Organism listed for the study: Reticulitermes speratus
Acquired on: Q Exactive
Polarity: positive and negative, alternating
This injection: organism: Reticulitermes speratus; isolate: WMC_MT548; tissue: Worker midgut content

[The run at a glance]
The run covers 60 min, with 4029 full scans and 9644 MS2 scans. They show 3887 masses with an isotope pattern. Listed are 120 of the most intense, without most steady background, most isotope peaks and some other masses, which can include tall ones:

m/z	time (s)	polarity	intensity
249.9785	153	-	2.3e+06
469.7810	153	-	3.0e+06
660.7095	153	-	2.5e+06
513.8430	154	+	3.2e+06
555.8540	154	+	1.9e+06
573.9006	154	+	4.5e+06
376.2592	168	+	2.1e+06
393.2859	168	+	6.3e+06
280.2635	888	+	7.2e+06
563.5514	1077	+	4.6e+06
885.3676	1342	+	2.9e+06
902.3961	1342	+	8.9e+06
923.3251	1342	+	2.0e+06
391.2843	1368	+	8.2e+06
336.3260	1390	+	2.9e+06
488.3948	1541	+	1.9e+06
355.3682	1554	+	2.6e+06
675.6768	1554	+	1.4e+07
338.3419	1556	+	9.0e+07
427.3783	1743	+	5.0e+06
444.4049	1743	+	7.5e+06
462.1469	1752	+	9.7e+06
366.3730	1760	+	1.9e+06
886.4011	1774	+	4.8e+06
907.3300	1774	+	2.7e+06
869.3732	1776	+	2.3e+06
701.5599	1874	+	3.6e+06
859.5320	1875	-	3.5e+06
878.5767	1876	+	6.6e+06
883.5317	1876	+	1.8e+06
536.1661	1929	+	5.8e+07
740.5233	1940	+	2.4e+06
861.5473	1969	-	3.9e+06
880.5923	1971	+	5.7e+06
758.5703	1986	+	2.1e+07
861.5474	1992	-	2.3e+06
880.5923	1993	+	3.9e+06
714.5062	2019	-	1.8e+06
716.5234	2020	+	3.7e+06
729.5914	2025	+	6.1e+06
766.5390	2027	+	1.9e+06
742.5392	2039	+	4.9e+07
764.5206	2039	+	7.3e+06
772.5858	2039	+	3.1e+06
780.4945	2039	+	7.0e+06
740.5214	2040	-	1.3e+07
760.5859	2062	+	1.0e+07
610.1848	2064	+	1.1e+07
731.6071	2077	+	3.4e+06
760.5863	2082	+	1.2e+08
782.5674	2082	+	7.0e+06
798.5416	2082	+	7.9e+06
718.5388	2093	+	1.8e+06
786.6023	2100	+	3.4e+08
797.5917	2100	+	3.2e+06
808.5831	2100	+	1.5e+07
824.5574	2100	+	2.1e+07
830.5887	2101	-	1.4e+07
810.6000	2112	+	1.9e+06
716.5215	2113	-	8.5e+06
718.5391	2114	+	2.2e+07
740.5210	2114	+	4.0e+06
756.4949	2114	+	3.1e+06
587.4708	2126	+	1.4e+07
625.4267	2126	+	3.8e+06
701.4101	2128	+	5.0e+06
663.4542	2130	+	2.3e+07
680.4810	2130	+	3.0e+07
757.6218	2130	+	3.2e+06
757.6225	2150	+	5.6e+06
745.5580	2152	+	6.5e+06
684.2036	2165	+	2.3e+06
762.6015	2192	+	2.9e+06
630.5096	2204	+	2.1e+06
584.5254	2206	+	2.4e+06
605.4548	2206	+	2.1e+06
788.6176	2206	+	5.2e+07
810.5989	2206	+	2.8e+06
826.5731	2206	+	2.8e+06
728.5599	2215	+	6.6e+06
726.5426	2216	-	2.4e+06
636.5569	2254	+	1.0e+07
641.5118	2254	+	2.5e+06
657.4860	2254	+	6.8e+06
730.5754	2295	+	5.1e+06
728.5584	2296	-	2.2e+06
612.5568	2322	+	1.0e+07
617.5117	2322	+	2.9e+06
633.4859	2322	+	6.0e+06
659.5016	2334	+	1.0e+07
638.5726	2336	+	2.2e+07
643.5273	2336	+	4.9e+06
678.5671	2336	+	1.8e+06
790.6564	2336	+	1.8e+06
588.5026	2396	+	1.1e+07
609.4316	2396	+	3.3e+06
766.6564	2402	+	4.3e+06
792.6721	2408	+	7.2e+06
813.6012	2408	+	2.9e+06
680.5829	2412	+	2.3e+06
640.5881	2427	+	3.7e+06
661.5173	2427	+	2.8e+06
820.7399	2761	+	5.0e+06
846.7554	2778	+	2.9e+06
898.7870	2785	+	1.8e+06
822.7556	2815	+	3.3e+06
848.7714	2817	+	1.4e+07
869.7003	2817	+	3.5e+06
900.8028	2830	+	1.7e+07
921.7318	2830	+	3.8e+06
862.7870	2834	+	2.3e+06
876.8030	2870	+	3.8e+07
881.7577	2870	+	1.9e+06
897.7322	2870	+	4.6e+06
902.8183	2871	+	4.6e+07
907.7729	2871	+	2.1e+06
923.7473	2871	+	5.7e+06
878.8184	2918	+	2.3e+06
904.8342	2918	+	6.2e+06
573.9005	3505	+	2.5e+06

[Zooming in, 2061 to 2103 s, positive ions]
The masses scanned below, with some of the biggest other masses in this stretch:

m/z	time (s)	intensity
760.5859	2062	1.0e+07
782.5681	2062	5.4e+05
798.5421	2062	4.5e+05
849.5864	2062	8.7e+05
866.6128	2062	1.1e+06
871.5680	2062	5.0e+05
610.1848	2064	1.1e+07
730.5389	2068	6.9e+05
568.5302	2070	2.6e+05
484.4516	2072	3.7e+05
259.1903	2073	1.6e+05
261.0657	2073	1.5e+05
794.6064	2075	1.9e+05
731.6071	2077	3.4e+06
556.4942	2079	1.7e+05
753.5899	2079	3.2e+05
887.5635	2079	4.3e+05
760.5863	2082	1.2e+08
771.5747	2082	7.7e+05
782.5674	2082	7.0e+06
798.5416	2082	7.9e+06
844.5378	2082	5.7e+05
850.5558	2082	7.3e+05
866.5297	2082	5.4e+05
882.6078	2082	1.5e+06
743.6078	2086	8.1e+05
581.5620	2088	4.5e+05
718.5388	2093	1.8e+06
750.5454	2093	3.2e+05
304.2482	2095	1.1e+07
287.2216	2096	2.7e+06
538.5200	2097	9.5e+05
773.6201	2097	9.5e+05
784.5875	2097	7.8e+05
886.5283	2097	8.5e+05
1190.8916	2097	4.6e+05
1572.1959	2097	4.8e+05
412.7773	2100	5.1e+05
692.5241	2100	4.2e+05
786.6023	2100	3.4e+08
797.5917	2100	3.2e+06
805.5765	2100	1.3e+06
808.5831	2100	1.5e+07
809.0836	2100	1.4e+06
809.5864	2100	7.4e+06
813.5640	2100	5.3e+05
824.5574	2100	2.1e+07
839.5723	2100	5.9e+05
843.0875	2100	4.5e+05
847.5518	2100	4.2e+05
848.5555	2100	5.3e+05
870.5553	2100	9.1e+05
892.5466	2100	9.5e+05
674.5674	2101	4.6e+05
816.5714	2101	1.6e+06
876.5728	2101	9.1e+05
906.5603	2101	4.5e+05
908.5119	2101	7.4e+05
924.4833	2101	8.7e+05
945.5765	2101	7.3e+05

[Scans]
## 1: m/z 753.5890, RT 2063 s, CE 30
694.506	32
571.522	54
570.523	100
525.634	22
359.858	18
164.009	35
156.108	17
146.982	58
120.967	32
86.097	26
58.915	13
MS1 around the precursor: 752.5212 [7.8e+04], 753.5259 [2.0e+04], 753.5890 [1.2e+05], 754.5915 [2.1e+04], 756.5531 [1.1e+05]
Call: Ion C41H83N2NaO6P+, likely [M+Na]+ of C41H83N2O6P; structure open. (p = 0.80)

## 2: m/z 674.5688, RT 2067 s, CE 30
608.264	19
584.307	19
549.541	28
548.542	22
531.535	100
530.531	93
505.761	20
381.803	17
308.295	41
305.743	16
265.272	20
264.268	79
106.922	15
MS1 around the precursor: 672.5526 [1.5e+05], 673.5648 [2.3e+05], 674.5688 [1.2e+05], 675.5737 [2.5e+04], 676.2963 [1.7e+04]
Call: Reads as inorganic or metal-containing ion. (p = 0.65)

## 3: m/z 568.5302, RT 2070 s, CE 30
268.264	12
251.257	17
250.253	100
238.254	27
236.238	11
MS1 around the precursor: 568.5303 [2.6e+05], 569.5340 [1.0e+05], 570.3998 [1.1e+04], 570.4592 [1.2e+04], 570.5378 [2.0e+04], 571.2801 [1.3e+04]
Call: Ion C35H70NO4+, likely [M+H]+ of C35H69NO4; structure open. (p = 0.96) Class: Sphingolipids.

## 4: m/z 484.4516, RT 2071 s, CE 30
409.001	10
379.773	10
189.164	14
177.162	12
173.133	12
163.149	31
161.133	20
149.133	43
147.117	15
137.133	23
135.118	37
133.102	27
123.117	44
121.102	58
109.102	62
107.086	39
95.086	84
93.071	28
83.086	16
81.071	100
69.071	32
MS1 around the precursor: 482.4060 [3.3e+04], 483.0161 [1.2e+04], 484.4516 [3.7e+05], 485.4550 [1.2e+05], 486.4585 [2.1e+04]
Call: Ion formula C33H58NO+; adduct and structure open. (p = 0.92) Class: Prenol lipids.

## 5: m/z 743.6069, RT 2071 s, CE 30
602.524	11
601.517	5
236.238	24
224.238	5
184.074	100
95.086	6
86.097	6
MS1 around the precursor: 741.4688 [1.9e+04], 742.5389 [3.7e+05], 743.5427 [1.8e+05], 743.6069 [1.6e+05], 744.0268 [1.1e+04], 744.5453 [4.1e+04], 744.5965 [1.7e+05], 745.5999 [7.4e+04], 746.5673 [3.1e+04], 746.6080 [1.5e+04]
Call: Likely the lipid SM 37:2;O2 (C42H83N2O6P, [M+H]+). (p = 0.81) The spectrum may be mixed.

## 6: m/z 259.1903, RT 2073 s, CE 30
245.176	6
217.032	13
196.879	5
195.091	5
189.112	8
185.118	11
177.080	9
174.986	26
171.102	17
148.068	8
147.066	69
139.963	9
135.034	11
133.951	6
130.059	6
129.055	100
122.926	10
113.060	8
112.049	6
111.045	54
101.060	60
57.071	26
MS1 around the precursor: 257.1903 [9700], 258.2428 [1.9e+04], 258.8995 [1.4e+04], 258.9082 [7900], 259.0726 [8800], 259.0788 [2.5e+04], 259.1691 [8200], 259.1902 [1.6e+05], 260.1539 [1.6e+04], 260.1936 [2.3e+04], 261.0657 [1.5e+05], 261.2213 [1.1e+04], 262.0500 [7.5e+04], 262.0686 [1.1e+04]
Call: [M+H]+ of C14H26O4; best candidate, uncertain: dibutyladipate, CCCCOC(=O)CCCCC(=O)OCCCC. (p = 0.54). Class: Fatty Acyls.
Ranked candidates for C14H26O4 [M+H]+: dibutyladipate, CCCCOC(=O)CCCCC(=O)OCCCC 54% | Diisobutyl adipate, CC(C)COC(=O)CCCCC(=O)OCC(C)C 19% | something else 27%

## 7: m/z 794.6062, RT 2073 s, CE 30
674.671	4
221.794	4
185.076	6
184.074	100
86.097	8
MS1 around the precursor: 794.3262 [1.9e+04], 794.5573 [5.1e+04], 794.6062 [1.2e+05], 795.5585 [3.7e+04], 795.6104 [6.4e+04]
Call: Lipid: PC O-38:5 (C46H84NO7P, [M+H]+).

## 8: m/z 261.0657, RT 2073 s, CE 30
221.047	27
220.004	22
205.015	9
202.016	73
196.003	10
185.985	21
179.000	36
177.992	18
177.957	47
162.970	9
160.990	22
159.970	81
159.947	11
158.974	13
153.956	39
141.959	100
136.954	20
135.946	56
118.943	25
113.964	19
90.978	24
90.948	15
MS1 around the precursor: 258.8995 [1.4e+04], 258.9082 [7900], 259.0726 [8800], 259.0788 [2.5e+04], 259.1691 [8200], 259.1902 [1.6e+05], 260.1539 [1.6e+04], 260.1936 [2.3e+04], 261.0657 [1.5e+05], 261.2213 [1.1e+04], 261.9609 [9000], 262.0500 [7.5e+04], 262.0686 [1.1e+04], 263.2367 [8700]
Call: Probably not a sample metabolite as such: iron adduct ion, FeC9H19NO4+. (p = 0.83)

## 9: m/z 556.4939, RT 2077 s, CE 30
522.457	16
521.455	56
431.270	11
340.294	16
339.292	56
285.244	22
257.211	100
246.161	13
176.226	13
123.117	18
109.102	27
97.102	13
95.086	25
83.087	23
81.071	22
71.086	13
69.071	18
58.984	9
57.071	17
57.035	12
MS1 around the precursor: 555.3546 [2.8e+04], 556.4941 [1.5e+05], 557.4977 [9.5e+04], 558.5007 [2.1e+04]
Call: Fragments are those of a diacylglycerol. Mass fits DG 12:0_18:1, C33H62O5, as [M+NH4]+.

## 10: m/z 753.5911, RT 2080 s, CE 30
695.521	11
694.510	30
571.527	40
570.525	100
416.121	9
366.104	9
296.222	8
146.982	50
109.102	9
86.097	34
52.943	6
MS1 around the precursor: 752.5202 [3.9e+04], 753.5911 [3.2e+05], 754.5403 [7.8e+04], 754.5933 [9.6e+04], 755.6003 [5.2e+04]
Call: Lipid SM 36:1;O2 (C41H83N2O6P, [M+Na]+); chains and positions are not fixed. (p = 0.94)

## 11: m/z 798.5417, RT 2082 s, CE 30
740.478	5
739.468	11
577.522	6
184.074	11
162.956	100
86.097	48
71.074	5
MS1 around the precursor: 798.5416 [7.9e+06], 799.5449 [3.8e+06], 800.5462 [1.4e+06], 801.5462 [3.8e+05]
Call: Ion C42H82KNO8P+, likely [M+K]+ of C42H82NO8P; structure open. (p = 0.84)

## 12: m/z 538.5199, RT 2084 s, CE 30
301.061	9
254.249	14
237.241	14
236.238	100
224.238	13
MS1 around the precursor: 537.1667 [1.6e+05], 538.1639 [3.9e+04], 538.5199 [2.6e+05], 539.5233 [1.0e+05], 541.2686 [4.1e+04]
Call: Tentatively the lipid Cer 34:1;O2 (C34H67NO3, [M+H]+). (p = 0.69)

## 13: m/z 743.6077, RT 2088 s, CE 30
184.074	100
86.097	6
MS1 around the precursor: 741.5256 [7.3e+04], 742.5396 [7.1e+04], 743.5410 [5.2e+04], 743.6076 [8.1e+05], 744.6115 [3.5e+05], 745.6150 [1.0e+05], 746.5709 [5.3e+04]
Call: [M+H]+ of SM 37:2;O2, C42H83N2O6P (rule-based lipid annotation).

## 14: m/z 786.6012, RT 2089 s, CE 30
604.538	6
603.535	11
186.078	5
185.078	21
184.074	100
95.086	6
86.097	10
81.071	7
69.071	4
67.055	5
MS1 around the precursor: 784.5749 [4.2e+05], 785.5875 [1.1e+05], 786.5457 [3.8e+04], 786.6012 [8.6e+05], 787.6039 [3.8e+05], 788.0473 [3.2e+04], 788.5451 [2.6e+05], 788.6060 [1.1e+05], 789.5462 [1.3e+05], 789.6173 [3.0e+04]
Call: Fragments are those of a phosphatidylcholine. Mass fits PC 36:2, C44H84NO8P, as [M+H]+. Only the total of carbons and double bonds is known.

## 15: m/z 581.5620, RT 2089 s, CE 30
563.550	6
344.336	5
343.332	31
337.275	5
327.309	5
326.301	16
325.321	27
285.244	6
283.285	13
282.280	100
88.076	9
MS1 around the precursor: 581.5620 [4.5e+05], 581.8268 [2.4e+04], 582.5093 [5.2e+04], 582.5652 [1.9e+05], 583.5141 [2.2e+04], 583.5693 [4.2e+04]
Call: [M+H]+ of C36H72N2O3; a weak lead is CCCCCCCCCCCCCCCC(=O)NCCN(CCO)C(=O)CCCCCCCCCCCCCCC or something close to it. (p = 0.57) Class: Fatty Acyls.

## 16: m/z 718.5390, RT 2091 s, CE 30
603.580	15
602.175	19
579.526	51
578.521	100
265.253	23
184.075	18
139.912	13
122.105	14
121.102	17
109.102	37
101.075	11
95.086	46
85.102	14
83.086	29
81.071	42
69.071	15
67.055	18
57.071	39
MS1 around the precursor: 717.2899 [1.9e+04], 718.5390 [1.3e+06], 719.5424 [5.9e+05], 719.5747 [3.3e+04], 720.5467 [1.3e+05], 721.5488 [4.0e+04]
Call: Ion C39H77NO8P+, likely [M+H]+ of C39H76NO8P; structure open. (p = 0.95)

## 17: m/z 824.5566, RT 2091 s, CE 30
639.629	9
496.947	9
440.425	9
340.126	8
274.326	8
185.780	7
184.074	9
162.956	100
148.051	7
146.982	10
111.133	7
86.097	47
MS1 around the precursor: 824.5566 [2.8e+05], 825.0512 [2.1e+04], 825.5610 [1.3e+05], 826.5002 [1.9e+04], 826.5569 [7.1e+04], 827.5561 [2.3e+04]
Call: Comes out with scan 14, and the two masses fit one molecule, C44H84NO8P, as [M+H]+ there and [M+K]+ here. Lipid PC 36:2 (C44H84NO8P, [M+K]+); chains and positions are not fixed. This ion alone may not settle the call. (p = 0.90)

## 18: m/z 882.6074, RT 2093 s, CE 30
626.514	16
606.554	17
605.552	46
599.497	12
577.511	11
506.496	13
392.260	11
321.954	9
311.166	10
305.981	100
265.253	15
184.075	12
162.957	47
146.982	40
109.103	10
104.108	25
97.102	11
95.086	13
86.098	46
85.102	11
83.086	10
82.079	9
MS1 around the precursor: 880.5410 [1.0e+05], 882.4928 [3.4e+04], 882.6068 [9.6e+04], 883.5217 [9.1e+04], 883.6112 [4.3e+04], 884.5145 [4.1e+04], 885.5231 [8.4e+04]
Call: No formula scored well. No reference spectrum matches.

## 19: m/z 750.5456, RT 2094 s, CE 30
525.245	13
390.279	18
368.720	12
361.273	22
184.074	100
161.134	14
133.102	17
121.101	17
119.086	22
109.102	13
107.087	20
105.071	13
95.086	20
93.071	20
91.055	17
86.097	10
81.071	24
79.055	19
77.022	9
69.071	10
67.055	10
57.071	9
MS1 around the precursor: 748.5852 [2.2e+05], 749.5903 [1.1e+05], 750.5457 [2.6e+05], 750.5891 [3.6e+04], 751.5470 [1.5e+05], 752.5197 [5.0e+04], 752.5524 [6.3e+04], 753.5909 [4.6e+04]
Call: Ion formula C43H77NO7P+; adduct and structure open. (p = 1.00)

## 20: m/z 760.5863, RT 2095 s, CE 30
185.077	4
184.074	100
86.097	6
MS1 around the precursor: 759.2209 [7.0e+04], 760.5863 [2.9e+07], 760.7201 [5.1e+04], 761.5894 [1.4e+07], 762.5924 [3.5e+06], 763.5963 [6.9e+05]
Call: This mass peaks at the same time as that of scan 11, and together they fit one molecule, C42H82NO8P, as [M+K]+ there and [M+H]+ here. [M+H]+ of PC 34:1, C42H82NO8P (rule-based lipid annotation).

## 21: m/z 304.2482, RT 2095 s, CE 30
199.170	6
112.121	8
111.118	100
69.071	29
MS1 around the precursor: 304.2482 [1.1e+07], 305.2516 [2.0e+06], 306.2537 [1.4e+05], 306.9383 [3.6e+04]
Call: [M+NH4]+ of C16H30O4, probably 2,2,4-Trimethyl-1,3-pentadienol diisobutyrate, CC(C)C(=O)OCC(C)(C)C(OC(=O)C(C)C)C(C)C. (p = 0.87). Class: Carboxylic acids and derivatives.
Ranked candidates for C16H30O4 [M+NH4]+: 2,2,4-Trimethyl-1,3-pentadienol diisobutyrate, CC(C)C(=O)OCC(C)(C)C(OC(=O)C(C)C)C(C)C 87% | (3-butanoyloxy-2,2,4-trimethylpentyl) butanoate, CCCC(=O)OCC(C)(C)C(OC(=O)CCC)C(C)C 4% | something else 9%

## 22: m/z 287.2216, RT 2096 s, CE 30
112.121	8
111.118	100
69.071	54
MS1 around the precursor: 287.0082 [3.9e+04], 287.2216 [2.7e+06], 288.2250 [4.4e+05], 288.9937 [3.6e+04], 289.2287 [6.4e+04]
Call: [M+H]+ of C16H30O4: 2,2,4-Trimethyl-1,3-pentadienol diisobutyrate, CC(C)C(=O)OCC(C)(C)C(OC(=O)C(C)C)C(C)C. (p = 0.93).
Ranked candidates for C16H30O4 [M+H]+: 2,2,4-Trimethyl-1,3-pentadienol diisobutyrate, CC(C)C(=O)OCC(C)(C)C(OC(=O)C(C)C)C(C)C 93% | something else 7%

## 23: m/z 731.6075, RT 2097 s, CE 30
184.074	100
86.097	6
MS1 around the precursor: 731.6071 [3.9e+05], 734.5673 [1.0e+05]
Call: This mass peaks at the same time as that of scan 10, and together they fit one molecule, C41H83N2O6P, as [M+Na]+ there and [M+H]+ here. [M+H]+ of SM 36:1;O2, C41H83N2O6P (rule-based lipid annotation).

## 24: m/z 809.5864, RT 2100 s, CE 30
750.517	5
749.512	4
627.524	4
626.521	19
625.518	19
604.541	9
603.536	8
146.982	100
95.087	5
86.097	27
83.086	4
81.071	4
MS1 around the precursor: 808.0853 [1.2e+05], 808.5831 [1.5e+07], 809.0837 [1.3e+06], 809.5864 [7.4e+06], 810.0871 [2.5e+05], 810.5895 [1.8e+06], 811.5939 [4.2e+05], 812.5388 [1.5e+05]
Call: Tentatively the lipid PC 36:2 (C44H84NO8P, [M+Na]+). What was isolated is the M+1 isotope of that ion. (p = 0.63)

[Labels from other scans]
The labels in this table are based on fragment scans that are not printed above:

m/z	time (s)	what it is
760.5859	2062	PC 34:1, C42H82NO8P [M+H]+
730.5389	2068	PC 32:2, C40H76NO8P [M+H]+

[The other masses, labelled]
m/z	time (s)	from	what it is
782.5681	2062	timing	probably [M+Na]+ of the molecule that gives 760.5859 (PC 34:1)
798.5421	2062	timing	probably [M+K]+ of the molecule that gives 760.5859 (PC 34:1)
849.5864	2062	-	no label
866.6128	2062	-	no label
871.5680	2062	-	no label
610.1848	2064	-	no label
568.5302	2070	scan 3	probably C35H69NO4 [M+H]+
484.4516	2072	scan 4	C33H58NO+
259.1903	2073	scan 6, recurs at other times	tentatively dibutyladipate, C14H26O4 [M+H]+, usually a lab contaminant (perhaps background, or a peak's tail)
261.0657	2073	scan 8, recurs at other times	probably an iron adduct ion (perhaps background, or a peak's tail)
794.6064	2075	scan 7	PC O-38:5, C46H84NO7P [M+H]+
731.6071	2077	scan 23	SM 36:1;O2, C41H83N2O6P [M+H]+
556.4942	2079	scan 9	DG 12:0_18:1, C33H62O5 [M+NH4]+
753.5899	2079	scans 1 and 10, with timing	probably [M+Na]+ of the molecule that gives 731.6071 (SM 36:1;O2)
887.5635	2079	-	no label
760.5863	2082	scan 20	PC 34:1, C42H82NO8P [M+H]+
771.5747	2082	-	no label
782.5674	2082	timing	probably [M+Na]+ of the molecule that gives 760.5863 (PC 34:1)
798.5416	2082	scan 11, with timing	probably [M+K]+ of the molecule that gives 760.5863 (PC 34:1)
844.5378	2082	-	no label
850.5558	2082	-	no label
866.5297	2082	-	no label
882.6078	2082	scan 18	no label
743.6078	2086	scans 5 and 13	likely SM 37:2;O2, C42H83N2O6P [M+H]+ (the spectrum may be mixed)
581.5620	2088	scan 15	tentatively CCCCCCCCCCCCCCCC(=O)NCCN(CCO)C(=O)CCCCCCCCCCCCCCC or an isomer, C36H72N2O3 [M+H]+, usually a lab contaminant
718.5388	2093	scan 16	probably C39H76NO8P [M+H]+
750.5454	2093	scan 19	C43H77NO7P+
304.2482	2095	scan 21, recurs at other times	likely 2,2,4-Trimethyl-1,3-pentadienol diisobutyrate, C16H30O4 [M+NH4]+, usually a lab contaminant (perhaps background, or a peak's tail)
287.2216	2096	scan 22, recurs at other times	2,2,4-Trimethyl-1,3-pentadienol diisobutyrate, C16H30O4 [M+H]+, usually a lab contaminant (perhaps background, or a peak's tail)
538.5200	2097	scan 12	tentatively Cer 34:1;O2, C34H67NO3 [M+H]+
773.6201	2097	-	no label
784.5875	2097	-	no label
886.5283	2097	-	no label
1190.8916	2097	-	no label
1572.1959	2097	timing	probably [2M+H]+ of the molecule that gives 786.6023 (PC 36:2)
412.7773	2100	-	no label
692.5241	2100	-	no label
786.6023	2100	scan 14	PC 36:2, C44H84NO8P [M+H]+
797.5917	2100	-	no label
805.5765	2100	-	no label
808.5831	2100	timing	probably [M+Na]+ of the molecule that gives 786.6023 (PC 36:2)
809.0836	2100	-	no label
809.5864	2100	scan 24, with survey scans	probably an isotope peak of 808.5831
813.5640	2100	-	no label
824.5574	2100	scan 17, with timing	probably [M+K]+ of the molecule that gives 786.6023 (PC 36:2)
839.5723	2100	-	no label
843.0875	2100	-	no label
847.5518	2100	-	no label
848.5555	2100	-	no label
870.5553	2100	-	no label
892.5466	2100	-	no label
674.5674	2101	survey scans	probably an isotope peak of 673.5653
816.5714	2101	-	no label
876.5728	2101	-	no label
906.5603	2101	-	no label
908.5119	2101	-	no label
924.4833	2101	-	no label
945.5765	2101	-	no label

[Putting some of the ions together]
- At 2062 s, 3 masses probably come from one molecule, PC 34:1 (C42H82NO8P): 760.5859 [M+H]+, 782.5681 [M+Na]+ and 798.5421 [M+K]+.
- At 2077 s, 2 masses probably come from one molecule, SM 36:1;O2 (C41H83N2O6P): 731.6071 [M+H]+ and 753.5899 [M+Na]+.
- At 2082 s, 3 masses probably come from one molecule, PC 34:1 (C42H82NO8P): 760.5863 [M+H]+, 782.5674 [M+Na]+ and 798.5416 [M+K]+.
- At 2100 s, 4 masses probably come from one molecule, PC 36:2 (C44H84NO8P): 786.6023 [M+H]+, 808.5831 [M+Na]+, 824.5574 [M+K]+ and 1572.1959 [2M+H]+.